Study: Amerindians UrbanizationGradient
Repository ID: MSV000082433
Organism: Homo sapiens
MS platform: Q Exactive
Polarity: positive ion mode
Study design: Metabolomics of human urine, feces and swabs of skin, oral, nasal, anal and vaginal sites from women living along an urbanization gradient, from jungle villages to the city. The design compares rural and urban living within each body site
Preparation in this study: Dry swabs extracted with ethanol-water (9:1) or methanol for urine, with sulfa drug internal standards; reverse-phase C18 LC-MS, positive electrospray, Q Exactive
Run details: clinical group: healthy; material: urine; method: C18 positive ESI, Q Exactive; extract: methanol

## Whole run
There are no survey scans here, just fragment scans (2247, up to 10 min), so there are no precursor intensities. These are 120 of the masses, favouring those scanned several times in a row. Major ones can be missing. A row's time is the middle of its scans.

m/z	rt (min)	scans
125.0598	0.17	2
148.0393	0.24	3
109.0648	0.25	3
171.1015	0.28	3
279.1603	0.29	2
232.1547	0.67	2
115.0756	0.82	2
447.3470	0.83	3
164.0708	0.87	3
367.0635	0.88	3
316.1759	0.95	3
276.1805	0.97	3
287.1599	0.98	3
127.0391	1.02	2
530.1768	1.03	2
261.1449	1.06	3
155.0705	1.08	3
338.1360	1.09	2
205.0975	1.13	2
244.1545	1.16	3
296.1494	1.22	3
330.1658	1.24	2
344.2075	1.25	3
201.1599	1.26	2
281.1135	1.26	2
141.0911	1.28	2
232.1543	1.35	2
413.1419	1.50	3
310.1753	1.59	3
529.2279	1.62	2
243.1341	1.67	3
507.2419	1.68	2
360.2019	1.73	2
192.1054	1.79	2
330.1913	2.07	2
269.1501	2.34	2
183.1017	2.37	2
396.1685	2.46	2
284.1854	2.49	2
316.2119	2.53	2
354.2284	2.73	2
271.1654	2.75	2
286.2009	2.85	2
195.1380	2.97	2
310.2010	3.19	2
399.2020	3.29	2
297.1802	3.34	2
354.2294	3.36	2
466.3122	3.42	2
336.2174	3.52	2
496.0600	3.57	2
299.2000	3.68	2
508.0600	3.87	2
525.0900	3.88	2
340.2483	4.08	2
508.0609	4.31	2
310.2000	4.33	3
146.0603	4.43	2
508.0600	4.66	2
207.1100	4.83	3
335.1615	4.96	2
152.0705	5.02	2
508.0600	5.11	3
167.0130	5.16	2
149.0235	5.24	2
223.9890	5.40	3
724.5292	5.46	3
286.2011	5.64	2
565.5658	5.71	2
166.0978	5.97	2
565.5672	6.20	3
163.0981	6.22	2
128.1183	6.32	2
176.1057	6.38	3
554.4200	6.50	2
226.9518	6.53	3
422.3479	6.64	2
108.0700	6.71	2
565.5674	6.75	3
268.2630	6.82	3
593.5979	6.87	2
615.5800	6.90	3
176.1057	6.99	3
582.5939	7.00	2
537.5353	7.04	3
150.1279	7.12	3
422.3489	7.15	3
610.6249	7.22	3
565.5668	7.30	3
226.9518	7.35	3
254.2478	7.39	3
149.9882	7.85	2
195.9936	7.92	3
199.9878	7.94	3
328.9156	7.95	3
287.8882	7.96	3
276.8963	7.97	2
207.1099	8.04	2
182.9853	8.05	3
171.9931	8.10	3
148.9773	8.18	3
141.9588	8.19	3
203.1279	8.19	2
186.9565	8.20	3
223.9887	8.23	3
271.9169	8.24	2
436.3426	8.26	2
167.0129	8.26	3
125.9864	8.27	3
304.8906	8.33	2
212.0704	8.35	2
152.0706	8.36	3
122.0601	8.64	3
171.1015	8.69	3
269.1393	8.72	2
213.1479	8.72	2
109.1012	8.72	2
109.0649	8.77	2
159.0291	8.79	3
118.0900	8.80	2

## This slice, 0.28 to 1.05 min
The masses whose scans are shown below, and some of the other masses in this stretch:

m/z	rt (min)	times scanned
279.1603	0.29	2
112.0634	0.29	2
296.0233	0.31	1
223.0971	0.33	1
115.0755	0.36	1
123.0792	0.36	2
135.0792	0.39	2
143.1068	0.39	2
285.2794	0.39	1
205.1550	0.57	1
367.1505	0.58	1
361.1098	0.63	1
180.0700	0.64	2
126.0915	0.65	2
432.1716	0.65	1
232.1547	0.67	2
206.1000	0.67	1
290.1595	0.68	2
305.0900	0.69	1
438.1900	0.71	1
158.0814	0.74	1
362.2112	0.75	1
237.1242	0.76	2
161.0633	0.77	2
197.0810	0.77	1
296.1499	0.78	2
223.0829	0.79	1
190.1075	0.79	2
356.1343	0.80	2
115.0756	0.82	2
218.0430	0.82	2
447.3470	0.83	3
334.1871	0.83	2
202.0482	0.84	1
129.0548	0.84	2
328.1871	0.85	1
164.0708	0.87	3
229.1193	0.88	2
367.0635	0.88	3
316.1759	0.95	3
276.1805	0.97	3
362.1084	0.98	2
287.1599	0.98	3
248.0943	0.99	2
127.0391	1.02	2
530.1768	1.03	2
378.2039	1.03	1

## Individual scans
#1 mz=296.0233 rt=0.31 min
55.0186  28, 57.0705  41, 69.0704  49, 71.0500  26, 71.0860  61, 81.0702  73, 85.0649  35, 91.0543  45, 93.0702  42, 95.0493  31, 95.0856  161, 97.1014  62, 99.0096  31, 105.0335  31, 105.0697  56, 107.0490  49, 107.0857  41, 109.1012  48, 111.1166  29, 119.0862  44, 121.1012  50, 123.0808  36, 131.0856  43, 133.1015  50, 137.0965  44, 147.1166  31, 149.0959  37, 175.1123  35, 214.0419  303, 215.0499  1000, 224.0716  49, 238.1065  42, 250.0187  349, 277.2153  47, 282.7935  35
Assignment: Likely Diclofenac, O=C(O)Cc1ccccc1Nc1c(Cl)cccc1Cl or a close isomer (C14H11Cl2NO2, [M+H]+). Estimated probability 0.77. Likely class: Benzene and substituted derivatives.
Fragment ions:
  57.0705: C4H9+
  69.0704: C5H9+
  81.0702: C6H9+
  91.0543: C7H7+
  93.0702: C7H9+
  105.0697: C8H9+
  107.0490: C7H7O+
  107.0857: C8H11+
  119.0862: C9H11+
  131.0856: C10H11+
  214.0419: C13H9ClN+ (CH3ClO2 lost)
  215.0499: C13H10ClN+•
  250.0187: C13H10Cl2N+ (CH2O2 lost)
Structure candidates for C14H11Cl2NO2 [M+H]+, most likely first:
  Diclofenac, O=C(O)Cc1ccccc1Nc1c(Cl)cccc1Cl: 37%
  2-[3-amino-2-(2,6-dichlorophenyl)phenyl]acetic acid, Nc1cccc(CC(=O)O)c1-c1c(Cl)cccc1Cl: 5%
  something else: 58%

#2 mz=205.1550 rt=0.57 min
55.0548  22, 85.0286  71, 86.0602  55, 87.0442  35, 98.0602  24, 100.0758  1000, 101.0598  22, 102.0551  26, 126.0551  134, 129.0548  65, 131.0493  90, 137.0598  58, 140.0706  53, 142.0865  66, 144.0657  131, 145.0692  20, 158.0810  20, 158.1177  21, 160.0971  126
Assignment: Ion C9H21N2O3+, likely [M+NH4]+ of C9H17NO3; structure open. Estimated probability 0.84.
Fragment ions:
  85.0286: C4H5O2+
  86.0602: C4H8NO+
  100.0758: C5H10NO+
  142.0865: C7H12NO2+
  160.0971: C7H14NO3+ (C2H7N lost)

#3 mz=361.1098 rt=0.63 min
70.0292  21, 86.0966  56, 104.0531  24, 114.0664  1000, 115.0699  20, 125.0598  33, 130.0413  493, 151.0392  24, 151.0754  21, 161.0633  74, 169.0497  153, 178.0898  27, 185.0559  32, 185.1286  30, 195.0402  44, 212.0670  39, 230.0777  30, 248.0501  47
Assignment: By mass alone: 114.0664 C4H8N3O+, 86.0966 C5H12N+.

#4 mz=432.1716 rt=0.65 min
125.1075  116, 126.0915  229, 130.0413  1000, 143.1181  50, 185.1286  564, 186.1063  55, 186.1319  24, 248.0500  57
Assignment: By mass alone: 143.1181 C7H15N2O+, 126.0915 C7H12NO+, 125.1075 C7H13N2+. Ranked ion formulas (unconfirmed): C20H26N5O4S+ 0.08.

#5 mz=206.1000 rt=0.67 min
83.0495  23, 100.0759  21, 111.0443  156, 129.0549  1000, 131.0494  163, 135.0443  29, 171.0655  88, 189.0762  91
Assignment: No annotation.

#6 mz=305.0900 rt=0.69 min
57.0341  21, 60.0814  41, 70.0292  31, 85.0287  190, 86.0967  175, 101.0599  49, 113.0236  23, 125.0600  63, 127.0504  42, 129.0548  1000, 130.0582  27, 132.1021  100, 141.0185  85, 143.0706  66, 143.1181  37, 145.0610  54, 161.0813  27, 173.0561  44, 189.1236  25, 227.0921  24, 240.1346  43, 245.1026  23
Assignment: [M+K]+ of C13H18N2O4; a weak lead is H-Thr-Phe-OH, CC(O)C(N)C(=O)NC(Cc1ccccc1)C(=O)O or something close to it. This ion alone may not settle the call. Estimated probability 0.59.
Fragment ions:
  60.0814: C3H10N+
  85.0287: C4H5O2+
  86.0967: C5H12N+
  101.0599: C5H9O2+
  125.0600: C7H9O2+
  127.0504: C5H7N2O2+
  129.0548: C6H9O3+
  132.1021: C6H14NO2+
  141.0185: C6H5O4+
  143.0706: C7H11O3+
  145.0610: C5H9N2O3+
  173.0561: C6H9N2O4+

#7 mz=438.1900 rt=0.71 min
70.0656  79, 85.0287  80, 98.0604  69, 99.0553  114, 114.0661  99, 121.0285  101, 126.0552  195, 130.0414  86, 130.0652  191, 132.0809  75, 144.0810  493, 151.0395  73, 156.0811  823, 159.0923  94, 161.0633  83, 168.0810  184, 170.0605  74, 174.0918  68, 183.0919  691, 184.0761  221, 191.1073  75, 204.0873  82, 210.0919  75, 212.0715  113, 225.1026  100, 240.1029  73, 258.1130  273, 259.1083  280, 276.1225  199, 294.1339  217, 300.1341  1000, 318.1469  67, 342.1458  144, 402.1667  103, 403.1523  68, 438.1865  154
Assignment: Ion C20H28N3O8+, likely [M+H]+ of C20H27N3O8; structure open. This scan alone may not settle the call. Estimated probability 0.73.
Fragment ions:
  70.0656: C4H8N+
  85.0287: C4H5O2+
  98.0604: C5H8NO+
  99.0553: C4H7N2O+
  114.0661: C4H8N3O+
  121.0285: C7H5O2+
  126.0552: C6H8NO2+
  130.0652: C9H8N+
  132.0809: C9H10N+
  144.0810: C10H10N+
  151.0395: C8H7O3+
  156.0811: C11H10N+
  159.0923: C10H11N2+
  168.0810: C12H10N+
  170.0605: C11H8NO+
  174.0918: C11H12NO+
  183.0919: C12H11N2+
  184.0761: C12H10NO+
  191.1073: C12H15O2+
  204.0873: C8H14NO5+
  210.0919: C14H12NO+
  212.0715: C13H10NO2+
  225.1026: C14H13N2O+
  240.1029: C15H14NO2+
  258.1130: C15H16NO3+
  259.1083: C14H15N2O3+
  276.1225: C15H18NO4+
  294.1339: C15H20NO5+
  300.1341: C16H18N3O3+
  342.1458: C18H20N3O4+
  402.1667: C20H24N3O6+ (2 H2O lost)
  403.1523: C20H23N2O7+ (H2O + NH3 lost)
  438.1865: C20H28N3O8+ precursor

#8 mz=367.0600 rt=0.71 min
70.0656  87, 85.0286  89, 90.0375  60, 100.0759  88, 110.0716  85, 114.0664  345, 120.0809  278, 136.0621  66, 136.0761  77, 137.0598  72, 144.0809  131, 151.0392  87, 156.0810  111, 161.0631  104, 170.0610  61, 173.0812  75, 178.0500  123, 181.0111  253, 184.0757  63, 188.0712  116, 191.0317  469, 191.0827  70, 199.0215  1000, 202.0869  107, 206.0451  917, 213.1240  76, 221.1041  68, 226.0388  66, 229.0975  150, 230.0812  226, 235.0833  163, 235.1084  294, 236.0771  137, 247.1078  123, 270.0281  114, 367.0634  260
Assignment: By mass alone: 156.0810 C11H10N+, 144.0809 C10H10N+, 136.0761 C8H10NO+, 120.0809 C8H10N+, 114.0664 C4H8N3O+, 100.0759 C5H10NO+, 85.0286 C4H5O2+, 70.0656 C4H8N+. Ranked ion formulas (unconfirmed): C12H17N4NaO4PS+ 0.09.

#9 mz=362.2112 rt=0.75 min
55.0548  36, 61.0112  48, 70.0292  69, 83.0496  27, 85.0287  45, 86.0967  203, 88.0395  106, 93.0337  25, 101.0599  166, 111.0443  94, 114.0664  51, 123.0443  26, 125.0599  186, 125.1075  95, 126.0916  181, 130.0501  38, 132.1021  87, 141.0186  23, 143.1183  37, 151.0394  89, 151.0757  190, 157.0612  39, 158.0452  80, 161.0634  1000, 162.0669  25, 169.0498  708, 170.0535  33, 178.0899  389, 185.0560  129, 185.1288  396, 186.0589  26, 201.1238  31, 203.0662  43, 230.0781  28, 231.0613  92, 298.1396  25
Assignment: By mass alone: 132.1021 C6H14NO2+, 126.0916 C7H12NO+, 125.1075 C7H13N2+, 125.0599 C7H9O2+, 114.0664 C4H8N3O+, 111.0443 C6H7O2+, 101.0599 C5H9O2+, 88.0395 C3H6NO2+, 86.0967 C5H12N+, 70.0292 C3H4NO+. Ranked ion formulas (unconfirmed): C16H32N3O4S+ 0.44.

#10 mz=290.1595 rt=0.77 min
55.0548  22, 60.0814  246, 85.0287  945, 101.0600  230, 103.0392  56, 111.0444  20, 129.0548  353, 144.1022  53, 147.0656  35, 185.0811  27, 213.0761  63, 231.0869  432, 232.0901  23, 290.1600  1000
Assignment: Tentatively the lipid CAR 6:1;O2 (C13H23NO6, [M+H]+). Estimated probability 0.75.
Fragment ions:
  60.0814: C3H10N+
  85.0287: C4H5O2+
  101.0600: C5H9O2+
  103.0392: C4H7O3+
  129.0548: C6H9O3+
  144.1022: C7H14NO2+
  213.0761: C10H13O5+
  231.0869: C10H15O6+ (C3H9N lost)
  290.1600: C13H24NO6+ precursor

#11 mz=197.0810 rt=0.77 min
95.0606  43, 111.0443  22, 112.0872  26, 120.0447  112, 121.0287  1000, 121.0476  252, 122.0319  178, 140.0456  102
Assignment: Ion C10H13O4+, likely [M+H]+ of C10H12O4; structure open. Estimated probability 0.78.
Fragment ions:
  121.0287: C7H5O2+ (C3H8O2 lost)
Structure candidates for C10H12O4 [M+H]+, most likely first:
  2-methoxyethyl 4-hydroxybenzoate, COCCOC(=O)c1ccc(O)cc1: 13%
  2-hydroxypropyl 2-hydroxybenzoate, CC(O)COC(=O)c1ccccc1O: 8%
  something else: 79%

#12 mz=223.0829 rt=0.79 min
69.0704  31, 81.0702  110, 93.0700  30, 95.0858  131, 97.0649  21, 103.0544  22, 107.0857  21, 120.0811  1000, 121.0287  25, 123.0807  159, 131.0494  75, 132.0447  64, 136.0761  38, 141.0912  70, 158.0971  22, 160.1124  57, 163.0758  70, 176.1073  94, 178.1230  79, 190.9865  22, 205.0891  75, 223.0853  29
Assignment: By mass alone: 141.0912 C8H13O2+, 120.0811 C8H10N+, 81.0702 C6H9+. Ranked ion formulas (unconfirmed): C9H11N4O3+ 0.36.

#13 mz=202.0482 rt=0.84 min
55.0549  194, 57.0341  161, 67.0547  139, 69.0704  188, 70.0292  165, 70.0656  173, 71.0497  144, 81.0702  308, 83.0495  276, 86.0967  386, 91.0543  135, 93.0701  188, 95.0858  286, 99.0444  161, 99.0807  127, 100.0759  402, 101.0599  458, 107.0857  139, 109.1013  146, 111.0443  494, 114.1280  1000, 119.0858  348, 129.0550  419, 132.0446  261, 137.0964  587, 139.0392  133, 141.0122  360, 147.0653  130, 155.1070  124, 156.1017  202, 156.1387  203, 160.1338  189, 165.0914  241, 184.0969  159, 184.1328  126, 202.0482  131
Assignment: By mass alone: 139.0392 C7H7O3+, 129.0550 C6H9O3+, 111.0443 C6H7O2+, 99.0444 C5H7O2+, 93.0701 C7H9+, 91.0543 C7H7+, 83.0495 C5H7O+, 71.0497 C4H7O+, 70.0292 C3H4NO+, 67.0547 C5H7+, 57.0341 C3H5O+, 55.0549 C4H7+.

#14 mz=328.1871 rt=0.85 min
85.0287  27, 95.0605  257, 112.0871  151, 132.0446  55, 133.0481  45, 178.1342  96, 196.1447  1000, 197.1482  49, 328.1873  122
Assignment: Ion C15H26N3O5+, likely [M+H]+ of C15H25N3O5; structure open. Estimated probability 0.83.
Fragment ions:
  95.0605: C5H7N2+
  112.0871: C5H10N3+
  132.0446: C8H6NO+
  178.1342: C10H16N3+
  196.1447: C10H18N3O+
  328.1873: C15H26N3O5+ precursor

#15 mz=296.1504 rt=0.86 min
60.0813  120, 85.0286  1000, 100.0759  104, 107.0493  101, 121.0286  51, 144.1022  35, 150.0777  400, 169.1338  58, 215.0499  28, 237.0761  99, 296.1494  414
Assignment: Ion C15H22NO5+, likely [M+H]+ of C15H21NO5; structure open. Estimated probability 0.85.
Fragment ions:
  60.0813: C3H10N+
  85.0286: C4H5O2+
  100.0759: C5H10NO+
  107.0493: C7H7O+
  121.0286: C7H5O2+
  237.0761: C12H13O5+ (C3H9N lost)
  296.1494: C15H22NO5+ precursor
Structure candidates for C15H21NO5 [M+H]+, most likely first:
  4-hydroxyphenylacetoylcarnitine, C[N+](C)(C)CC(CC(=O)[O-])OC(=O)Cc1ccc(O)cc1: 26%
  something else: 74%

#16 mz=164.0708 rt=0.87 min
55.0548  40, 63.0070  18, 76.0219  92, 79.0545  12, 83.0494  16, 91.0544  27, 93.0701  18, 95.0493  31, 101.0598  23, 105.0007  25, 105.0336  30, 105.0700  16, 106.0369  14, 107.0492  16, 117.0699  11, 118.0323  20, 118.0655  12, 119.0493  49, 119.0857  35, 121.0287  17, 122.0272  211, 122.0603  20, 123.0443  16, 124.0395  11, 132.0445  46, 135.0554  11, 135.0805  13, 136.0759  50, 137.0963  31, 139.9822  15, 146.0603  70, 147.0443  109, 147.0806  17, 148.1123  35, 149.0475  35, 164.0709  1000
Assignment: Ion formula C9H10NO2+; adduct and structure open.

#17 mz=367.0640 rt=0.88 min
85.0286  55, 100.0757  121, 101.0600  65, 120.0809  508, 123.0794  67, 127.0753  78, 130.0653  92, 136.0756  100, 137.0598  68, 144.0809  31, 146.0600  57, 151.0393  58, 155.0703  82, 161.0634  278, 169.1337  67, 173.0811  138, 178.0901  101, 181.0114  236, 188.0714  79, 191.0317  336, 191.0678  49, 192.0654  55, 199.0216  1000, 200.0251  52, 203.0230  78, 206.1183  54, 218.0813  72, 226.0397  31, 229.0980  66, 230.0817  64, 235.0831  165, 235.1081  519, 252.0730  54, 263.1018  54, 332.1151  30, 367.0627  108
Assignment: Mass differences fit C6H8O6 to 191.0317. By mass alone: 130.0653 C9H8N+, 120.0809 C8H10N+, 101.0600 C5H9O2+, 100.0757 C5H10NO+, 85.0286 C4H5O2+.

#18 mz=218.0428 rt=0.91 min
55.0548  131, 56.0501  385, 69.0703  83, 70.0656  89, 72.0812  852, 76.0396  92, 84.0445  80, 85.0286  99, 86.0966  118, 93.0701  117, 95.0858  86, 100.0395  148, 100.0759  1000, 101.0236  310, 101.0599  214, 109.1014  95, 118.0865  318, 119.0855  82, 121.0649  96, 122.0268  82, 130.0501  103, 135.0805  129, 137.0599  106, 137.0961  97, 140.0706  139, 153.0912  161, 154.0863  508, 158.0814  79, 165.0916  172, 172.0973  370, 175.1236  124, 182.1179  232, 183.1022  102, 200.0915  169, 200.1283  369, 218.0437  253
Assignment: Best ion formula, uncertain: C9H9NNaO4+. This ion alone may not settle the call. Much of the strong signal is not assigned to this ion.

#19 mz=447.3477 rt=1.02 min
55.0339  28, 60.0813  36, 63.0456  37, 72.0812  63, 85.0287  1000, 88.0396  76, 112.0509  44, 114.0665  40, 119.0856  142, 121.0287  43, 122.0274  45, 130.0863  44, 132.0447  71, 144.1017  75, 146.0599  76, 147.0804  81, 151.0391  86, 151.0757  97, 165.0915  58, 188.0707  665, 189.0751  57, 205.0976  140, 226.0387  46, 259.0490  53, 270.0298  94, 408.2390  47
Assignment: Best ion formula, uncertain: C28H47O4+. This scan alone may not settle the call. Estimated probability 0.75.
Fragment ions:
  85.0287: C4H5O2+
  119.0856: C9H11+
  121.0287: C7H5O2+
  147.0804: C10H11O+
  151.0391: C8H7O3+
  151.0757: C9H11O2+
  165.0915: C10H13O2+

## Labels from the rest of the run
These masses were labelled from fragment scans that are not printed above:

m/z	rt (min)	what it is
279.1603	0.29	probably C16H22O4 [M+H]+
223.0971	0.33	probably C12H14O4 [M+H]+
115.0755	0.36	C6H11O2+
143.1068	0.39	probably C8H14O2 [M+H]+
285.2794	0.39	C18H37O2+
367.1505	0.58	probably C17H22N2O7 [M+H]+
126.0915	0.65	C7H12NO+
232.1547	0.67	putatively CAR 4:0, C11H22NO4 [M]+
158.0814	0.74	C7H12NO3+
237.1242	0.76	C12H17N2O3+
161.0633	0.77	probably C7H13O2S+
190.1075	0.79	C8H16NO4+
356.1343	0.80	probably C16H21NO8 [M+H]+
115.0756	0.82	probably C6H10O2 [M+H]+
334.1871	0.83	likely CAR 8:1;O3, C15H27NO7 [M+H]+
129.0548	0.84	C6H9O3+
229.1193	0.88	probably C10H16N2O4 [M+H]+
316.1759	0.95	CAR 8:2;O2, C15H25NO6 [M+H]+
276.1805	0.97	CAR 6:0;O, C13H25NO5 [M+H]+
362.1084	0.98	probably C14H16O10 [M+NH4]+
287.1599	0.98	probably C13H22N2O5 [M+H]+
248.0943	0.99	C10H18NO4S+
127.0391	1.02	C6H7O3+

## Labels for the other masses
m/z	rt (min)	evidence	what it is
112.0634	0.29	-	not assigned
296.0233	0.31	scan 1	likely Diclofenac or an isomer, C14H11Cl2NO2 [M+H]+
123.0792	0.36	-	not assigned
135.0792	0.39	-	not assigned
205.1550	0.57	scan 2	probably C9H17NO3 [M+NH4]+
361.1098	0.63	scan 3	not assigned
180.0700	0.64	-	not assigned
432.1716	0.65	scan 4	not assigned
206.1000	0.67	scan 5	not assigned
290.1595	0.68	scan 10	tentatively CAR 6:1;O2, C13H23NO6 [M+H]+
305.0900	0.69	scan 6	tentatively H-Thr-Phe-OH or an isomer, C13H18N2O4 [M+K]+
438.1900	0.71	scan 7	probably C20H27N3O8 [M+H]+
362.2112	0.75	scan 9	not assigned
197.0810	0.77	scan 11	probably C10H12O4 [M+H]+
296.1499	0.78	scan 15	probably C15H21NO5 [M+H]+
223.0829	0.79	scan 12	not assigned
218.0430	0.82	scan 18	tentatively C9H9NNaO4+ (the spectrum may be mixed)
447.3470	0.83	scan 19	tentatively C28H47O4+
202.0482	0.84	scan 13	not assigned
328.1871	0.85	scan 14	probably C15H25N3O5 [M+H]+
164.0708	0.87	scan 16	probably C9H10NO2+
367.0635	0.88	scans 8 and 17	not assigned
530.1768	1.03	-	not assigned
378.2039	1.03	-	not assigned